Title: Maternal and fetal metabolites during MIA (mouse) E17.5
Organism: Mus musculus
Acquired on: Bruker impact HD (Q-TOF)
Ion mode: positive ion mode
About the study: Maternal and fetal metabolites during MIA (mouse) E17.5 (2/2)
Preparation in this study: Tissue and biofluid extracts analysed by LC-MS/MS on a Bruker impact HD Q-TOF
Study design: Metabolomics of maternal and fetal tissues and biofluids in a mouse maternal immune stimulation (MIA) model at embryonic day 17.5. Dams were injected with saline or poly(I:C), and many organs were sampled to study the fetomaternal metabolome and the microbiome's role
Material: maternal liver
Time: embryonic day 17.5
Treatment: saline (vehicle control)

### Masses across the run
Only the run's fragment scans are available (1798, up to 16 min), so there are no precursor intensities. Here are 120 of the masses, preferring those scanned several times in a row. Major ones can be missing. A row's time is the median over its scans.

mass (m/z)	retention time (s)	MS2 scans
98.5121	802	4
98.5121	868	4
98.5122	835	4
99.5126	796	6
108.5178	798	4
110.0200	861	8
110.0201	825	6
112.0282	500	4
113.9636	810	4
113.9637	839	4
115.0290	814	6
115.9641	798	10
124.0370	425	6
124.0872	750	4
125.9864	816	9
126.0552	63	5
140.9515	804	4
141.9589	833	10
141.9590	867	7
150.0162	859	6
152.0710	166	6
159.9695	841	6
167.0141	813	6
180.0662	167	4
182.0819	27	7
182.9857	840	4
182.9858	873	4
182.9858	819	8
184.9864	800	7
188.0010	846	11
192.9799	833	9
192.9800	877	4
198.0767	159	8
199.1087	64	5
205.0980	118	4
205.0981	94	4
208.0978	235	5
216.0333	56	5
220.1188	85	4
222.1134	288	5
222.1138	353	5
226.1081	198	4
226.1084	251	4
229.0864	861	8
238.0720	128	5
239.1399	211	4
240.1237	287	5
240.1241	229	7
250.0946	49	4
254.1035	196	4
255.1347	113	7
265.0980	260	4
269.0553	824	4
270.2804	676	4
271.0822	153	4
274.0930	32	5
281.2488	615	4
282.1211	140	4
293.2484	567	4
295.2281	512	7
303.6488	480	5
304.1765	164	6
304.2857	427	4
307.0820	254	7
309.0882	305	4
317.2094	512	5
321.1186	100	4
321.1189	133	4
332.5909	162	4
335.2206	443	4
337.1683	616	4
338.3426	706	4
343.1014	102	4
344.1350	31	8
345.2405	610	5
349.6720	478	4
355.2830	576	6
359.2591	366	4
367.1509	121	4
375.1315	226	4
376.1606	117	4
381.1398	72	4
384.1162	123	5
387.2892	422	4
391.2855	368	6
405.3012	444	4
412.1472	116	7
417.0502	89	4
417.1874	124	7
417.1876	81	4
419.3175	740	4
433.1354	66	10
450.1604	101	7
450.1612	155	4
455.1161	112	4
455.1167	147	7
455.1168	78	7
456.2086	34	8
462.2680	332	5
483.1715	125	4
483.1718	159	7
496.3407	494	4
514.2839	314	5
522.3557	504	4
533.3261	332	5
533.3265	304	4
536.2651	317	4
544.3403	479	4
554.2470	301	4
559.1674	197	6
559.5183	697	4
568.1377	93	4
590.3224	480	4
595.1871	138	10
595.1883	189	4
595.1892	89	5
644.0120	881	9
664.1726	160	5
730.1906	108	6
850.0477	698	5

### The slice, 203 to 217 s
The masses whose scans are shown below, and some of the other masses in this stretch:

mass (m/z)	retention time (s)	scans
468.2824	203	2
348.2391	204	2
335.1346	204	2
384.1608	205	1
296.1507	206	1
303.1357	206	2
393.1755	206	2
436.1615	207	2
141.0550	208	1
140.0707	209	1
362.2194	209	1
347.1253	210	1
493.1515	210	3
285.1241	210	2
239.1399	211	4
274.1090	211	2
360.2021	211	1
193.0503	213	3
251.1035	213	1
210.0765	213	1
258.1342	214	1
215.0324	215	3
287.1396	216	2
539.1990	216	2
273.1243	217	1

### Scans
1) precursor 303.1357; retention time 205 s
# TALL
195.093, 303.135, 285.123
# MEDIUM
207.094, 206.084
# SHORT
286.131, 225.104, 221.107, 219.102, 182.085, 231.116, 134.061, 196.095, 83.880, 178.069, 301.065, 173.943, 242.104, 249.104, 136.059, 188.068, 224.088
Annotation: Assigned product ions: 285.123 C16H17N2O3+, 225.104 C14H13N2O+, 195.093 C13H11N2+. [M+H]+ of C16H18N2O4; best candidate, uncertain: Aspergillspin B, OCC(O)C(O)CC(O)c1nccc2c1[nH]c1ccccc12. Class: Harmala alkaloids.
Possible structures for C16H18N2O4 [M+H]+ (probability): Aspergillspin B, OCC(O)C(O)CC(O)c1nccc2c1[nH]c1ccccc12 0.59; other 0.41

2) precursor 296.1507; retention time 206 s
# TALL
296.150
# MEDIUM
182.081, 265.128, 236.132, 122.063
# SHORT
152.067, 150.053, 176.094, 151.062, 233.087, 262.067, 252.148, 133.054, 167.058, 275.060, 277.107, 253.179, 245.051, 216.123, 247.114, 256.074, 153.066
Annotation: Best ion formula, uncertain: C15H22NO5+.

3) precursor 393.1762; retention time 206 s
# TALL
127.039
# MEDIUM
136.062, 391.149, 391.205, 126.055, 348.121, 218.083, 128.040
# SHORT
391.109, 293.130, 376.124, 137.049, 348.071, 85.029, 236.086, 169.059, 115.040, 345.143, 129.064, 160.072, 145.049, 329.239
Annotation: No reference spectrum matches. No confident formula. Low-mass fragments fit 127.039 C6H7O3+, 126.055 C6H8NO2+, 115.040 C5H7O3+, 85.029 C4H5O2+.

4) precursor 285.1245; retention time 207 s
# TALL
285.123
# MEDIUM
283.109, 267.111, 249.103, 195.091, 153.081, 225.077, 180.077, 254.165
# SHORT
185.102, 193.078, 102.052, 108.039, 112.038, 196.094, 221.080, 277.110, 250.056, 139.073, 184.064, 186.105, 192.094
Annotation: Fragments: 249.103 C16H13N2O+, 195.091 C13H11N2+. Best ion formula, uncertain: C16H17N2O3+.

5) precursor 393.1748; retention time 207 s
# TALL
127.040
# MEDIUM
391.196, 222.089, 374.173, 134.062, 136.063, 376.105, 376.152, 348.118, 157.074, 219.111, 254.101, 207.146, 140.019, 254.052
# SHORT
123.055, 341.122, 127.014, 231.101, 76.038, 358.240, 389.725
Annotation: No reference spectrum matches. No confident formula. Low-mass fragments fit 127.040 C6H7O3+.

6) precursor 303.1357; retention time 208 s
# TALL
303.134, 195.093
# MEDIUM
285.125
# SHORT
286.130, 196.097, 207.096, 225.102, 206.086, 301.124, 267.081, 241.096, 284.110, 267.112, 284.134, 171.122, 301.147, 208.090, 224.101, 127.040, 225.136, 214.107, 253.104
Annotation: Assigned product ions: 285.125 C16H17N2O3+, 267.112 C16H15N2O2+, 225.102 C14H13N2O+, 214.107 C10H16NO4+, 195.093 C13H11N2+, 127.040 C6H7O3+. [M+H]+ of C16H18N2O4; best candidate, uncertain: Aspergillspin B, OCC(O)C(O)CC(O)c1nccc2c1[nH]c1ccccc12. Class: Harmala alkaloids.
Possible structures for C16H18N2O4 [M+H]+ (probability): Aspergillspin B, OCC(O)C(O)CC(O)c1nccc2c1[nH]c1ccccc12 0.58; other 0.42

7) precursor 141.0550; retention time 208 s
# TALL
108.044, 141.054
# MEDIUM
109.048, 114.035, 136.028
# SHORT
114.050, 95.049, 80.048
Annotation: Best ion formula, uncertain: C7H9O3+.

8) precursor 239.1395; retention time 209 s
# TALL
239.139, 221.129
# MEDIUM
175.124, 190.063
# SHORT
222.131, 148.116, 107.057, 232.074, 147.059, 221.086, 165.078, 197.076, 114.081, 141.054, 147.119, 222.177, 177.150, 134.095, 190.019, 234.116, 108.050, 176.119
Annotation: Assigned ions: 221.129 C12H17N2O2+, 175.124 C11H15N2+. Best ion formula, uncertain: C12H19N2O3+.

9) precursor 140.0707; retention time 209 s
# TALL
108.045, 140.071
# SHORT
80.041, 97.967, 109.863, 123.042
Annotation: Ion C7H10NO2+, likely [M+H]+ of C7H9NO2; structure open.

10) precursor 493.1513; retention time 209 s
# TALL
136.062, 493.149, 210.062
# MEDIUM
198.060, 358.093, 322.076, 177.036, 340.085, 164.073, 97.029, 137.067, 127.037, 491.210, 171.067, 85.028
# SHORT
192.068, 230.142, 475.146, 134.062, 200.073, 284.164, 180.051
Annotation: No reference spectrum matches. No confident formula. Low-mass fragments fit 97.029 C5H5O2+, 85.028 C4H5O2+.

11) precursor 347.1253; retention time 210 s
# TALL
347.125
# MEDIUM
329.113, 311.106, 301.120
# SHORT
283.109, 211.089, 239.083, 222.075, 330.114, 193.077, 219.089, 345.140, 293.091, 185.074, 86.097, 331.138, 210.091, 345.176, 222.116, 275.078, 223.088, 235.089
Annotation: Assigned ions: 329.113 C17H17N2O5+, 301.120 C16H17N2O4+, 283.109 C16H15N2O3+, 210.091 C14H12NO+, 193.077 C13H9N2+, 86.097 C5H12N+. Best ion formula, uncertain: C17H19N2O6+.
Possible structures for C17H18N2O6 [M+H]+ (probability): Nifedipine, COC(=O)C1=C(C)NC(C)=C(C(=O)OC)C1c1ccccc1[N+](=O)[O-] 0.35; other 0.65

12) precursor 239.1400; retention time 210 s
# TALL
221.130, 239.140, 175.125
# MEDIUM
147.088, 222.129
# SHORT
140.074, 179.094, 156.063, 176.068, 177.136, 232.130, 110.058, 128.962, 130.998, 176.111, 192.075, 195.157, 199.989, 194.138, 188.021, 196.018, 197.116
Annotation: Best ion formula, uncertain: C12H19N2O3+.

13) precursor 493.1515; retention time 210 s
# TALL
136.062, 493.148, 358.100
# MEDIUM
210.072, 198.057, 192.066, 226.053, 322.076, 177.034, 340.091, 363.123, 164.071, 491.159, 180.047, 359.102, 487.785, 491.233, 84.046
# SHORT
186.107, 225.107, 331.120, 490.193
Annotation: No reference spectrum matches. No confident formula.

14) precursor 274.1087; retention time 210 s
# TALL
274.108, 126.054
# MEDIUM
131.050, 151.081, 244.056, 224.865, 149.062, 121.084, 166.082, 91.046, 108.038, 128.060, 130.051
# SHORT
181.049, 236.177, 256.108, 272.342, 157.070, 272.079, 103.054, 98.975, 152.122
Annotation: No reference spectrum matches. No confident formula. Low-mass fragments fit 103.054 C8H7+.

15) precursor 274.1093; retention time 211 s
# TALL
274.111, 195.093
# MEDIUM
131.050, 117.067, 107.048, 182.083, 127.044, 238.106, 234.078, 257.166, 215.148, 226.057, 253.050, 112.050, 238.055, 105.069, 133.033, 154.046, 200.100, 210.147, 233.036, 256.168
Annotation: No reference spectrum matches. No confident formula.

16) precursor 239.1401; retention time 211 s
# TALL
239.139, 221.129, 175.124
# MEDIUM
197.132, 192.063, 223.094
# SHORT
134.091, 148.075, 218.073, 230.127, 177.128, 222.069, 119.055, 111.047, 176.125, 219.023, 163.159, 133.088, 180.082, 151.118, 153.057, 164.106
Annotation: Ion formula C12H19N2O3+; adduct and structure open. A better scan would help confirm this.

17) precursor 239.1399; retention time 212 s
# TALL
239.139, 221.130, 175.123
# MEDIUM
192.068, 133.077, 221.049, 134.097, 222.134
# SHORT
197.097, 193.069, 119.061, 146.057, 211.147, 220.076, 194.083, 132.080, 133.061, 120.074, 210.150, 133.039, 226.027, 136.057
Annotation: Peaks explained: 175.123 C11H15N2+, 134.097 C9H12N+, 133.077 C8H9N2+, 119.061 C7H7N2+. Ion formula C12H19N2O3+; adduct and structure open.

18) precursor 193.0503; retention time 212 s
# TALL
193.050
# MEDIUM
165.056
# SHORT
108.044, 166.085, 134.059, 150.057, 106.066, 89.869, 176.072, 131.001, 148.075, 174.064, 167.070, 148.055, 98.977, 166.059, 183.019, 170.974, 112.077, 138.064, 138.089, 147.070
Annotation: Best ion formula, uncertain: C10H9O4+. A better scan would help confirm this.

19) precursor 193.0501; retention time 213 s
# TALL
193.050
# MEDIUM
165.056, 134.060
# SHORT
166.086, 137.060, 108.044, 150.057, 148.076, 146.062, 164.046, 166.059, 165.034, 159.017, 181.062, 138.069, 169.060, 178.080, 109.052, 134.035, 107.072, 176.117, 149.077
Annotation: Best ion formula, uncertain: C10H9O4+. A better scan would help confirm this.

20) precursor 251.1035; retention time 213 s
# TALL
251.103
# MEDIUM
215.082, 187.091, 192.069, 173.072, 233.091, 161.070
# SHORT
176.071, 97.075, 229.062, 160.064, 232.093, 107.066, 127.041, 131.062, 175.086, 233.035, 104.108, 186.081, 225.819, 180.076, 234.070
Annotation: Peaks explained: 233.091 C12H13N2O3+, 215.082 C12H11N2O2+, 173.072 C10H9N2O+, 161.070 C9H9N2O+. Ion C12H15N2O4+, likely [M+H]+ of C12H14N2O4; structure open.

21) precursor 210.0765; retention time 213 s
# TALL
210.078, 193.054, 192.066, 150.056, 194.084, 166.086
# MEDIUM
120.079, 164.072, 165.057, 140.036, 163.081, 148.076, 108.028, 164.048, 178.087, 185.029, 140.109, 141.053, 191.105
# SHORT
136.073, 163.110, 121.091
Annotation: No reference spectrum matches. No confident formula. Neutral losses: H2O to 192.066, CO2 to 166.086, C2H4O2 to 150.056.

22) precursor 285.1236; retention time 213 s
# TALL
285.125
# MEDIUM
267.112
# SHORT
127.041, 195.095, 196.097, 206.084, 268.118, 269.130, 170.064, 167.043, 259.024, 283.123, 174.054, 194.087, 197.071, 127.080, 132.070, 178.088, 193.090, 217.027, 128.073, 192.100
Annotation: Assigned ions: 267.112 C16H15N2O2+, 197.071 C12H9N2O+, 196.097 C10H14NO3+. Ion C16H17N2O3+, likely [M+H]+ of C16H16N2O3; structure open.

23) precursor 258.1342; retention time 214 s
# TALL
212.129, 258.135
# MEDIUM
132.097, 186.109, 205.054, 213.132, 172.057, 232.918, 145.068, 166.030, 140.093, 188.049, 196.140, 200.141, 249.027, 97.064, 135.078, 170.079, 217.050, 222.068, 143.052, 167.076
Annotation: Best ion formula, uncertain: C12H20NO5+. Some main peaks are unassigned, so the spectrum may be mixed.

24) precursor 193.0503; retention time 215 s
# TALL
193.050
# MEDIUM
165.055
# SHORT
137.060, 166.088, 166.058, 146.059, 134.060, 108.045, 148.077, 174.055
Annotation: Assigned ions: 165.055 C9H9O3+, 137.060 C8H9O2+. Best ion formula, uncertain: C10H9O4+.

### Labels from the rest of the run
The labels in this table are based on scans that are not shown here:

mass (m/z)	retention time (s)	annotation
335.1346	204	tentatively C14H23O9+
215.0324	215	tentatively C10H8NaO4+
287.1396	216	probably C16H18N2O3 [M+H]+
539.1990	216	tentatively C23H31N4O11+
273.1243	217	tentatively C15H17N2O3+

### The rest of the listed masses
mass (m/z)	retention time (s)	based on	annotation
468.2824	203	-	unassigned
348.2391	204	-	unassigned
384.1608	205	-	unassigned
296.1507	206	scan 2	tentatively C15H22NO5+
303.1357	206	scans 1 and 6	tentatively Aspergillspin B, C16H18N2O4 [M+H]+
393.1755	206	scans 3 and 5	unassigned
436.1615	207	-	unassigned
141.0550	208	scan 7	tentatively C7H9O3+
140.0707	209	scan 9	probably C7H9NO2 [M+H]+
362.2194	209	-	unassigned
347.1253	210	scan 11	tentatively C17H19N2O6+
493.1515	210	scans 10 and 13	unassigned
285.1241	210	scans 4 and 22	probably C16H16N2O3 [M+H]+
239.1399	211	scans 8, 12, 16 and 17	tentatively C12H19N2O3+
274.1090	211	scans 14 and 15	unassigned
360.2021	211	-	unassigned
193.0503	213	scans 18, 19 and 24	tentatively C10H9O4+
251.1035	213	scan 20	probably C12H14N2O4 [M+H]+
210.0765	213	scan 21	unassigned
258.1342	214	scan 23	tentatively C12H20NO5+ (the spectrum may be mixed)